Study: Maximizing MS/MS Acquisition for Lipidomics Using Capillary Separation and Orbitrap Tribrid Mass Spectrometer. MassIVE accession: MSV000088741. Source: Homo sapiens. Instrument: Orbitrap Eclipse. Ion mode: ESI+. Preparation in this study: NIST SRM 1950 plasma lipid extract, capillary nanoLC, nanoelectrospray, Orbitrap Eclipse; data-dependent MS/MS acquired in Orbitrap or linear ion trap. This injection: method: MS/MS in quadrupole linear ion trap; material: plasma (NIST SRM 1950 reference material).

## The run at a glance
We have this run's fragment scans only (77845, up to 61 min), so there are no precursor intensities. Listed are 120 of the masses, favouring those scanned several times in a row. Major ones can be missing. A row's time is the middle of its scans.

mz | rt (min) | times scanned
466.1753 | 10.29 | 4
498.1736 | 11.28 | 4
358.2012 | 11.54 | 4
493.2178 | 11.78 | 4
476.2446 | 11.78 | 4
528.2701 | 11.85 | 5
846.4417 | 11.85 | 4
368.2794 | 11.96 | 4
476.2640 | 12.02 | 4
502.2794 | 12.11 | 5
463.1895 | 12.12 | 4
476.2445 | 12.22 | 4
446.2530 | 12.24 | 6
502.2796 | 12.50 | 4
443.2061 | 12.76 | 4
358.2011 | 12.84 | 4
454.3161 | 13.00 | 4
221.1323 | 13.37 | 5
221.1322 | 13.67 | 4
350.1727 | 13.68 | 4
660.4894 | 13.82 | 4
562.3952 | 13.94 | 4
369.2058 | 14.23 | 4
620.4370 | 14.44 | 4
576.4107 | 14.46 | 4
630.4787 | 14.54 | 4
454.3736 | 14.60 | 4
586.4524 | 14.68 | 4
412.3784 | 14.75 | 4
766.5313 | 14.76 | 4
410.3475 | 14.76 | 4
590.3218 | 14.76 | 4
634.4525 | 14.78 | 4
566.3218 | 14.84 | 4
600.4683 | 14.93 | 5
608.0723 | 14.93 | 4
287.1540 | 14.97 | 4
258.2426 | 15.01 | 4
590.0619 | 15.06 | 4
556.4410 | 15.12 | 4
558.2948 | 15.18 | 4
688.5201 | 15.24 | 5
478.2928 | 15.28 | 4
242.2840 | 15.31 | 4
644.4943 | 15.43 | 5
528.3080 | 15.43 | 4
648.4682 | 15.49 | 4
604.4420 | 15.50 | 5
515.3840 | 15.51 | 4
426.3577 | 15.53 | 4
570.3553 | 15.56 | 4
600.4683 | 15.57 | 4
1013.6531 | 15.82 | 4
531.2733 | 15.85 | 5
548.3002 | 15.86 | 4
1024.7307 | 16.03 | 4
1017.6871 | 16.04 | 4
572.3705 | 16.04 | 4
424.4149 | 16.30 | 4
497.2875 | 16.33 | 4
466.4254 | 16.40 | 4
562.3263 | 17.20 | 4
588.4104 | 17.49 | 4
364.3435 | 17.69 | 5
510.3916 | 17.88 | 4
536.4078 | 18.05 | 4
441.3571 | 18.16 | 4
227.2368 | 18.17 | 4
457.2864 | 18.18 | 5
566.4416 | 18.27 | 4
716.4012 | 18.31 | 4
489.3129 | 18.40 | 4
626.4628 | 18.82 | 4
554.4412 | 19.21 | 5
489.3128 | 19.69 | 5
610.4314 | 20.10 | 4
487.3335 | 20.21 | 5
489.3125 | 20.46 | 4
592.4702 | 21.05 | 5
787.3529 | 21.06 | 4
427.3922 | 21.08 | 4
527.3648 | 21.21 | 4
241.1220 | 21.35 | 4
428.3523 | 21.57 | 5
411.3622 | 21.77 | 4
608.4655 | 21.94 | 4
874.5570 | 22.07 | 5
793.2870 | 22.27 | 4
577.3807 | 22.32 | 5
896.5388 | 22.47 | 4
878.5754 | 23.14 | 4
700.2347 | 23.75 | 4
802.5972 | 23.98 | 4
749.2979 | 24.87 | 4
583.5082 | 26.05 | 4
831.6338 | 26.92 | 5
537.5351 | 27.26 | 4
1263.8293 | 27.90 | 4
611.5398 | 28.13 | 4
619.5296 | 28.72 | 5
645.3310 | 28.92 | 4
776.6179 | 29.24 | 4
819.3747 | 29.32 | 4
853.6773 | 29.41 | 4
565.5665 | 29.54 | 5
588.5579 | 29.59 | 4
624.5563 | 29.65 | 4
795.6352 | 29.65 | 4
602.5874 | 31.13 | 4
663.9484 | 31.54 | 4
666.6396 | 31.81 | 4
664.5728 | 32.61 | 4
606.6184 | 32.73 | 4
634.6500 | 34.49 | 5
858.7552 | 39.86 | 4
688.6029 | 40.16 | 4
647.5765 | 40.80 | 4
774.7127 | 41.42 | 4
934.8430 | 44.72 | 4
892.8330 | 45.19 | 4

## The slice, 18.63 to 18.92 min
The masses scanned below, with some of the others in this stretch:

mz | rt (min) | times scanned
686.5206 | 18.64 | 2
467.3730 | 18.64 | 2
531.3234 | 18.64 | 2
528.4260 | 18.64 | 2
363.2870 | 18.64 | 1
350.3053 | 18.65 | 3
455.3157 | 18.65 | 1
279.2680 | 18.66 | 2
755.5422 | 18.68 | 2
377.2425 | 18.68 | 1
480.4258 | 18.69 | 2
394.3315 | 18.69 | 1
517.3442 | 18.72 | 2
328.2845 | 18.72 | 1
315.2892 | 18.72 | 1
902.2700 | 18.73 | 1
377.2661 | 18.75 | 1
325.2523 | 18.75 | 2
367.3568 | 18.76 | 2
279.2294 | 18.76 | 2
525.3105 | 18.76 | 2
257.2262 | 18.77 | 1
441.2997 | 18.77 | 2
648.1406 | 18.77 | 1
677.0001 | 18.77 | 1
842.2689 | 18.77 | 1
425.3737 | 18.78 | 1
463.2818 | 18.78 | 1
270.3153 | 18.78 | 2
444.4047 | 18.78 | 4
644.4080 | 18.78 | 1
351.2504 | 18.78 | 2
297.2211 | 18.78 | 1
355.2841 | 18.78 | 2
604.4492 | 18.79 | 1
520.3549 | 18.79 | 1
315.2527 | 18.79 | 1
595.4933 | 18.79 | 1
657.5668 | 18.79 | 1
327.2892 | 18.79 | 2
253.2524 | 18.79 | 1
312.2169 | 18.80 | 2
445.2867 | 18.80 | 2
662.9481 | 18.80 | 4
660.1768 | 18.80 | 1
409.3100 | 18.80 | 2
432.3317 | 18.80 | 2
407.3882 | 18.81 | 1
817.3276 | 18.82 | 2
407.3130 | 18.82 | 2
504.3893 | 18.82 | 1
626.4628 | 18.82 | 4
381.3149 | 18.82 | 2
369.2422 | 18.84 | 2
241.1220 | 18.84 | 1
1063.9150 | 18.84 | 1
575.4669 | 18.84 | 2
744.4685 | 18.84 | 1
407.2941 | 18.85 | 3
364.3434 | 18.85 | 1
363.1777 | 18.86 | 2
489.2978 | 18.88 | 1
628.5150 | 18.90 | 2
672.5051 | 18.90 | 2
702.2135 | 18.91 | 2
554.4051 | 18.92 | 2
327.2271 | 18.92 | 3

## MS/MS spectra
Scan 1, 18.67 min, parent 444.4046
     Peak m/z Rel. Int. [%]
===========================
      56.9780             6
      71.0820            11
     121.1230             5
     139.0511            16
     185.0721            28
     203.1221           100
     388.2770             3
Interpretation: Ion formula probably C26H54NO4+. Some main peaks are unassigned, so the spectrum may be mixed.

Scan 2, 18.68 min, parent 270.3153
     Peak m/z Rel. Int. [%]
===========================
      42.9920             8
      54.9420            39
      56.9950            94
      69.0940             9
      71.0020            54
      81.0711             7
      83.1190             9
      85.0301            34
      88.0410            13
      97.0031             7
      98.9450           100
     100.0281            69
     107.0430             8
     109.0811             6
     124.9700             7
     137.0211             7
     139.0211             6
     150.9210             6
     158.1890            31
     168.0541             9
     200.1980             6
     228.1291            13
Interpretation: Ion formula probably C18H40N+. Some main peaks are unassigned, so the spectrum may be mixed.

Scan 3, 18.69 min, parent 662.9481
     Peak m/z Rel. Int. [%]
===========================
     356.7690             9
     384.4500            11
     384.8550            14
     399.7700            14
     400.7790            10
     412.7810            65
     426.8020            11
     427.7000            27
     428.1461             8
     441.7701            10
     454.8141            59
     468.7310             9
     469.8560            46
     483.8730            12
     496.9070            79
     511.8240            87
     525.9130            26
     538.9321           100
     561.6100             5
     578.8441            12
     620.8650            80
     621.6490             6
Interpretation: Reads as inorganic or metal-containing ion. (p = 0.65)

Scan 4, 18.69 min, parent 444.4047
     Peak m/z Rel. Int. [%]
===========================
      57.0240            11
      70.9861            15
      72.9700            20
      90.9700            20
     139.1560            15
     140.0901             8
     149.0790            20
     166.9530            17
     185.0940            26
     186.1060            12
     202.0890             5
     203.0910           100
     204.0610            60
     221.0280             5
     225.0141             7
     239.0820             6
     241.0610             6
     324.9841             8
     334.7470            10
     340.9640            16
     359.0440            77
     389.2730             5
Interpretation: Ion formula probably C26H54NO4+. This scan alone may not settle the call. Some main peaks are unassigned, so the spectrum may be mixed.

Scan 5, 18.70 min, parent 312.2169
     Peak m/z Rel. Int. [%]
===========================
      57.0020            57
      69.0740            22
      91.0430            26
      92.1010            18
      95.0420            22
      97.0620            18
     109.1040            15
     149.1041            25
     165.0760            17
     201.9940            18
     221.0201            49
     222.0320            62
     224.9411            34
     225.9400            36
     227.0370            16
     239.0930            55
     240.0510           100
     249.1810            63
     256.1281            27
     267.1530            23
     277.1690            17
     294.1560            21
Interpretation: Ion formula probably C17H30NO4+. Some main peaks are unassigned, so the spectrum may be mixed.

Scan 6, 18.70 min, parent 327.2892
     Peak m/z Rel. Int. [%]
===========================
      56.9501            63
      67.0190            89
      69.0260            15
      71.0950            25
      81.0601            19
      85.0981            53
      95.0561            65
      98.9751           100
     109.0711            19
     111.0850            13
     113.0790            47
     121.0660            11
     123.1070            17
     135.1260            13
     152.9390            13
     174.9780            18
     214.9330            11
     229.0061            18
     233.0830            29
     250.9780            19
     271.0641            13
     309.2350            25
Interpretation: Composition C20H39O3+; not identified further. This scan alone may not settle the call.

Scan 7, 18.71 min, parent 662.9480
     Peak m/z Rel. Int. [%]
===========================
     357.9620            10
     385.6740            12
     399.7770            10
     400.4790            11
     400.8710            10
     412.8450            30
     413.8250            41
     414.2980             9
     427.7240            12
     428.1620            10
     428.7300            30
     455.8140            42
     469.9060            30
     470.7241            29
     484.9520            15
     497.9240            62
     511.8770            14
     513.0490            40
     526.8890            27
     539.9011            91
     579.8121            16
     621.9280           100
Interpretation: Reads as inorganic or metal-containing ion. (p = 0.65)

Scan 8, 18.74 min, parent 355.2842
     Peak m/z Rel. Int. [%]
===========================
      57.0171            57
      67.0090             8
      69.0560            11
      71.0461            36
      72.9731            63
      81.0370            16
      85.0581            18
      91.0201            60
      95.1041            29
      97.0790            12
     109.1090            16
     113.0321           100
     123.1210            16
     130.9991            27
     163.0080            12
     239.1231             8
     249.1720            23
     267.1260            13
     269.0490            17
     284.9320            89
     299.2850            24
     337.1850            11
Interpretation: Composition C21H39O4+; not identified further. This scan alone may not settle the call. Some main peaks are unassigned, so the spectrum may be mixed.

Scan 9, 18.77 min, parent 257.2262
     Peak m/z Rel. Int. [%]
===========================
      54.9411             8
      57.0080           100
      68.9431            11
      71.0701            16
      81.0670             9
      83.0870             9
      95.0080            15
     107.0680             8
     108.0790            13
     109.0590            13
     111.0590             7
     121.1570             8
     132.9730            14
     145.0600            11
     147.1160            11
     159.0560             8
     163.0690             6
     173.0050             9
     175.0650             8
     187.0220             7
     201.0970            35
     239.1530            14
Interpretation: Ion formula probably C19H29+. This ion alone may not settle the call. Some main peaks are unassigned, so the spectrum may be mixed.

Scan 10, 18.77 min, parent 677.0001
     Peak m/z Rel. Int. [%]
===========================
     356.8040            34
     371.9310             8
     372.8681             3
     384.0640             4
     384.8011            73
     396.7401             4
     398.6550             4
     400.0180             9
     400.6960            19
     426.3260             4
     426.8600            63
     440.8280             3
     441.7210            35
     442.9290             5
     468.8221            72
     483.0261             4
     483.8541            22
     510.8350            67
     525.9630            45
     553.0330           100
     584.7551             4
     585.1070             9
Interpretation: Reads as inorganic or metal-containing ion. (p = 0.65)

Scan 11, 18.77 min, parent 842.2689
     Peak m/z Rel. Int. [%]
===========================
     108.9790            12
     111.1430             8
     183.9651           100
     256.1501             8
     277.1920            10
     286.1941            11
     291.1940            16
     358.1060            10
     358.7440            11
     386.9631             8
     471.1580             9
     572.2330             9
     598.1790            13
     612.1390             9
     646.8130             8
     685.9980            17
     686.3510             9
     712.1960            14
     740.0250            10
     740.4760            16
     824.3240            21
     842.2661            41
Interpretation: No annotation.

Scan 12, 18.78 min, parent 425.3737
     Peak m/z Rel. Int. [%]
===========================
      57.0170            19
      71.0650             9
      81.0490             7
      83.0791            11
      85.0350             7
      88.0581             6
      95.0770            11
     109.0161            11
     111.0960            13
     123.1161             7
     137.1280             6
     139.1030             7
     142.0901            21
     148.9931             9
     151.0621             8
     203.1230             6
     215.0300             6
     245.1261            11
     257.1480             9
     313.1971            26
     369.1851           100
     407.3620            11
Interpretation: Neutral losses: H2O to 407.3620.

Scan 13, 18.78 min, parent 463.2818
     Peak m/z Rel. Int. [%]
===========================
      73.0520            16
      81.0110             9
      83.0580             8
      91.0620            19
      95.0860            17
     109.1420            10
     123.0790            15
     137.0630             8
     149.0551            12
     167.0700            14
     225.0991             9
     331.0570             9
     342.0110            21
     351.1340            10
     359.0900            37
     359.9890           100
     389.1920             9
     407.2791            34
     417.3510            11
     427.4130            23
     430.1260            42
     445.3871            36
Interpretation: Ion formula probably C28H40NaO4+. This ion alone may not settle the call. Some main peaks are unassigned, so the spectrum may be mixed.

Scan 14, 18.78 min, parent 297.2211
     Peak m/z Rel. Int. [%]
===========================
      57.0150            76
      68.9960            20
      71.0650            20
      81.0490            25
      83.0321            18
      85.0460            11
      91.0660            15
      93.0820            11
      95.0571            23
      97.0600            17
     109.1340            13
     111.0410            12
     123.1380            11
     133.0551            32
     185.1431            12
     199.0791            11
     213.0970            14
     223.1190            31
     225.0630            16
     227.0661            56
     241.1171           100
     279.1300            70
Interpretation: Unassigned.

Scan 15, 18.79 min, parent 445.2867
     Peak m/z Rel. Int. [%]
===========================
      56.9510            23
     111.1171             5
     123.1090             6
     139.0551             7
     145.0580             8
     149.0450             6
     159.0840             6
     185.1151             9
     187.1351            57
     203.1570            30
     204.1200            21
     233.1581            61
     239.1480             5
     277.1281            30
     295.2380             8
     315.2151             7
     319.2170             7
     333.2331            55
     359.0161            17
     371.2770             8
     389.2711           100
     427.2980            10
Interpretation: Unassigned.

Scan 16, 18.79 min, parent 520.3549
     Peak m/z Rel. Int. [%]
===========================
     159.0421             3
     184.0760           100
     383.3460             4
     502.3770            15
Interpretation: Ion formula probably C30H51NO4P+. This ion alone may not settle the call. (p = 0.51).
Peaks:
m/z 184.0760 C12H10NO+

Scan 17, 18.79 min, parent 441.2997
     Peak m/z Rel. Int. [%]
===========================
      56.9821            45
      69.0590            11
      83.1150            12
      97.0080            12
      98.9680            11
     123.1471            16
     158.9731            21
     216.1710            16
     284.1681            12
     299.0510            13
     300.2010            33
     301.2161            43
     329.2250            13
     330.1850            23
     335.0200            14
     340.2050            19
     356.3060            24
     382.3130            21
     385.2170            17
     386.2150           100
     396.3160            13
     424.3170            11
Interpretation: Ion formula probably C28H41O4+. This scan alone may not settle the call. Some main peaks are unassigned, so the spectrum may be mixed.

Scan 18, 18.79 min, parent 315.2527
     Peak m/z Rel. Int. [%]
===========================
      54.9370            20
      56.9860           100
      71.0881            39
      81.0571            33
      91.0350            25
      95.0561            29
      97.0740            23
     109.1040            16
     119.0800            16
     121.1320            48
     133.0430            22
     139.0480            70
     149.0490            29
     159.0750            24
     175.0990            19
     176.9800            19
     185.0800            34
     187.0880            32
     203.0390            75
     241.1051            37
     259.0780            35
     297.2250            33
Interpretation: Composition C18H35O4+; not identified further. This scan alone may not settle the call. Some main peaks are unassigned, so the spectrum may be mixed.

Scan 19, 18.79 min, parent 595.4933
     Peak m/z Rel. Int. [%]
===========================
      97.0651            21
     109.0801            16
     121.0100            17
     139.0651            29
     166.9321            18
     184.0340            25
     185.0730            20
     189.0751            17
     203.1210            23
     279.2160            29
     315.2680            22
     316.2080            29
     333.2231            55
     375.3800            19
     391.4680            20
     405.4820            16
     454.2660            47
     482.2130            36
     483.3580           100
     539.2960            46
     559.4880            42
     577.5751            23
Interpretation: No confident match or formula.

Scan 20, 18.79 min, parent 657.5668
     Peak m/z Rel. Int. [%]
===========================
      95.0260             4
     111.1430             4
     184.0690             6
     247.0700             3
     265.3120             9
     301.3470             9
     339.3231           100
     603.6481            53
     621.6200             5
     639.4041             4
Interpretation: Ion formula probably C39H77O7+. This scan alone may not settle the call.

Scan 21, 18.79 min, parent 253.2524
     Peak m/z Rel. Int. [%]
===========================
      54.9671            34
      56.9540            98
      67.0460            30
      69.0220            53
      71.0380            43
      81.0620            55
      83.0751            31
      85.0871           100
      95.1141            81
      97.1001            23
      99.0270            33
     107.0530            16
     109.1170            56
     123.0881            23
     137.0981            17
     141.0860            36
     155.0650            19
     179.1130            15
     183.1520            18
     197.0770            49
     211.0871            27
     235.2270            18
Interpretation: Composition C17H33O+; not identified further. This scan alone may not settle the call. Some main peaks are unassigned, so the spectrum may be mixed.

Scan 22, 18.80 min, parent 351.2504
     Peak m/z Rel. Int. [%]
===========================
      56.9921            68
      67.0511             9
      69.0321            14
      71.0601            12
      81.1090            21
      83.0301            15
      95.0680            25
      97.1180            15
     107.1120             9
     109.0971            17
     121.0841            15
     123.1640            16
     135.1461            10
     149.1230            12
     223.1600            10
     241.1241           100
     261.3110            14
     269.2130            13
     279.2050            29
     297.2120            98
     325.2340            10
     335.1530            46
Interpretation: No confident match or formula.

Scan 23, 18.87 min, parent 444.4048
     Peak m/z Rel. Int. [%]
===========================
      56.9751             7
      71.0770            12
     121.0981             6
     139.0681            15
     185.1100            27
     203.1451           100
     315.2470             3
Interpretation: Ion formula probably C26H54NO4+. This ion alone may not settle the call.

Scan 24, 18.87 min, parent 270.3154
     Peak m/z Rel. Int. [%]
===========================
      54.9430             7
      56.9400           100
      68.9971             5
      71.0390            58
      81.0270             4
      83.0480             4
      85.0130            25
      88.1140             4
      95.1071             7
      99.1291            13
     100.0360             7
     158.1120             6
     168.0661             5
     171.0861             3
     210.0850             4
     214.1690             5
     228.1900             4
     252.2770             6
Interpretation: Ion formula probably C18H40N+. Some main peaks are unassigned, so the spectrum may be mixed.

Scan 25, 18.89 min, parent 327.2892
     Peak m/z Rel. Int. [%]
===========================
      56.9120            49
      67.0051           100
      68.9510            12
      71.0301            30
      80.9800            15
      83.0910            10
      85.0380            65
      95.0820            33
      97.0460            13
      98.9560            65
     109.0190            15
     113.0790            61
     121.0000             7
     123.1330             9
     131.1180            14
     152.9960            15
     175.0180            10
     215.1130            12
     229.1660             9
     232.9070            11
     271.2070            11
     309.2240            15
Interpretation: Ion formula probably C20H39O3+. This scan alone may not settle the call.

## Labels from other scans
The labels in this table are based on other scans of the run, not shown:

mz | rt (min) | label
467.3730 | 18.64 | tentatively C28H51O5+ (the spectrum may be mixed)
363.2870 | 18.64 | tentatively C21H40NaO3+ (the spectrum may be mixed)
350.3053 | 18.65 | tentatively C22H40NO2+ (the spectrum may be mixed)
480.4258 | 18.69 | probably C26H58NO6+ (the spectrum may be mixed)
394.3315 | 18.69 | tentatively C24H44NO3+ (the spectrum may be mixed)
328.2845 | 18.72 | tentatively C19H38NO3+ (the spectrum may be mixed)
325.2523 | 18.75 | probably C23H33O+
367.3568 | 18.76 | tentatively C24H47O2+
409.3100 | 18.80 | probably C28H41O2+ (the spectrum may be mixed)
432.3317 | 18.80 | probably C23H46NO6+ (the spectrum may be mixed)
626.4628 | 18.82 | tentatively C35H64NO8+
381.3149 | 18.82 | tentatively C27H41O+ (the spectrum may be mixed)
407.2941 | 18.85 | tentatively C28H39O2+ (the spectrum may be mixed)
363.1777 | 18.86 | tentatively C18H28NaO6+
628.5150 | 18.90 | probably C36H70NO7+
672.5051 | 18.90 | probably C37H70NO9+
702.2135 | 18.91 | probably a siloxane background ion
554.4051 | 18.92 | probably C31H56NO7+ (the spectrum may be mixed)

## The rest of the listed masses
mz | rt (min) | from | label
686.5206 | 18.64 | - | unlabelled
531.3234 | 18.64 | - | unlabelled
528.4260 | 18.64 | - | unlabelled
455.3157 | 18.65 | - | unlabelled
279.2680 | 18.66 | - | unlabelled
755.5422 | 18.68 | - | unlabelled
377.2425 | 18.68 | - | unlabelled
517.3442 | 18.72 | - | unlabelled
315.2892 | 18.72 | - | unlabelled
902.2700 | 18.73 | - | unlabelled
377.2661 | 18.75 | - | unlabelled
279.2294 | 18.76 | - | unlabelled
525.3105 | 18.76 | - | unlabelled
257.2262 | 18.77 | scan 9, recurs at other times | tentatively C19H29+ (the spectrum may be mixed) (perhaps background, or a peak's tail)
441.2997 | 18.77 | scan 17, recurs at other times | tentatively C28H41O4+ (the spectrum may be mixed) (perhaps background, or a peak's tail)
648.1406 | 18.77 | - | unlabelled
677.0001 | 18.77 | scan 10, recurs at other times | probably an inorganic or metal-containing ion (perhaps background, or a peak's tail)
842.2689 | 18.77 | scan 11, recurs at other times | unlabelled (perhaps background, or a peak's tail)
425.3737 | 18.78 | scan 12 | unlabelled
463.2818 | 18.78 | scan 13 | tentatively C28H40NaO4+ (the spectrum may be mixed)
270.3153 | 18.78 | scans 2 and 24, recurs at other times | tentatively C18H40N+ (the spectrum may be mixed) (perhaps background, or a peak's tail)
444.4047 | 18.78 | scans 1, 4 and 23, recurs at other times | tentatively C26H54NO4+ (the spectrum may be mixed) (perhaps background, or a peak's tail)
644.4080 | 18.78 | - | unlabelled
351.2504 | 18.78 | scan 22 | unlabelled
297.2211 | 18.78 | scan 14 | unlabelled
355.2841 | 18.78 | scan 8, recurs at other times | probably C21H39O4+ (the spectrum may be mixed) (perhaps background, or a peak's tail)
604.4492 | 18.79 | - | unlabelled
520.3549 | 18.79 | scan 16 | tentatively C30H51NO4P+
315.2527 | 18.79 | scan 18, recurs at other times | probably C18H35O4+ (the spectrum may be mixed) (perhaps background, or a peak's tail)
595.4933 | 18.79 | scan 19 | unlabelled
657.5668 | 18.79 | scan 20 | tentatively C39H77O7+
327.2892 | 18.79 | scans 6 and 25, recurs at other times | probably C20H39O3+ (perhaps background, or a peak's tail)
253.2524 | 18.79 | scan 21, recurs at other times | probably C17H33O+ (the spectrum may be mixed) (perhaps background, or a peak's tail)
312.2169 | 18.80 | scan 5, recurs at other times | tentatively C17H30NO4+ (the spectrum may be mixed) (perhaps background, or a peak's tail)
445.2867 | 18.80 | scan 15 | unlabelled
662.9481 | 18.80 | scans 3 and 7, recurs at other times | probably an inorganic or metal-containing ion (perhaps background, or a peak's tail)
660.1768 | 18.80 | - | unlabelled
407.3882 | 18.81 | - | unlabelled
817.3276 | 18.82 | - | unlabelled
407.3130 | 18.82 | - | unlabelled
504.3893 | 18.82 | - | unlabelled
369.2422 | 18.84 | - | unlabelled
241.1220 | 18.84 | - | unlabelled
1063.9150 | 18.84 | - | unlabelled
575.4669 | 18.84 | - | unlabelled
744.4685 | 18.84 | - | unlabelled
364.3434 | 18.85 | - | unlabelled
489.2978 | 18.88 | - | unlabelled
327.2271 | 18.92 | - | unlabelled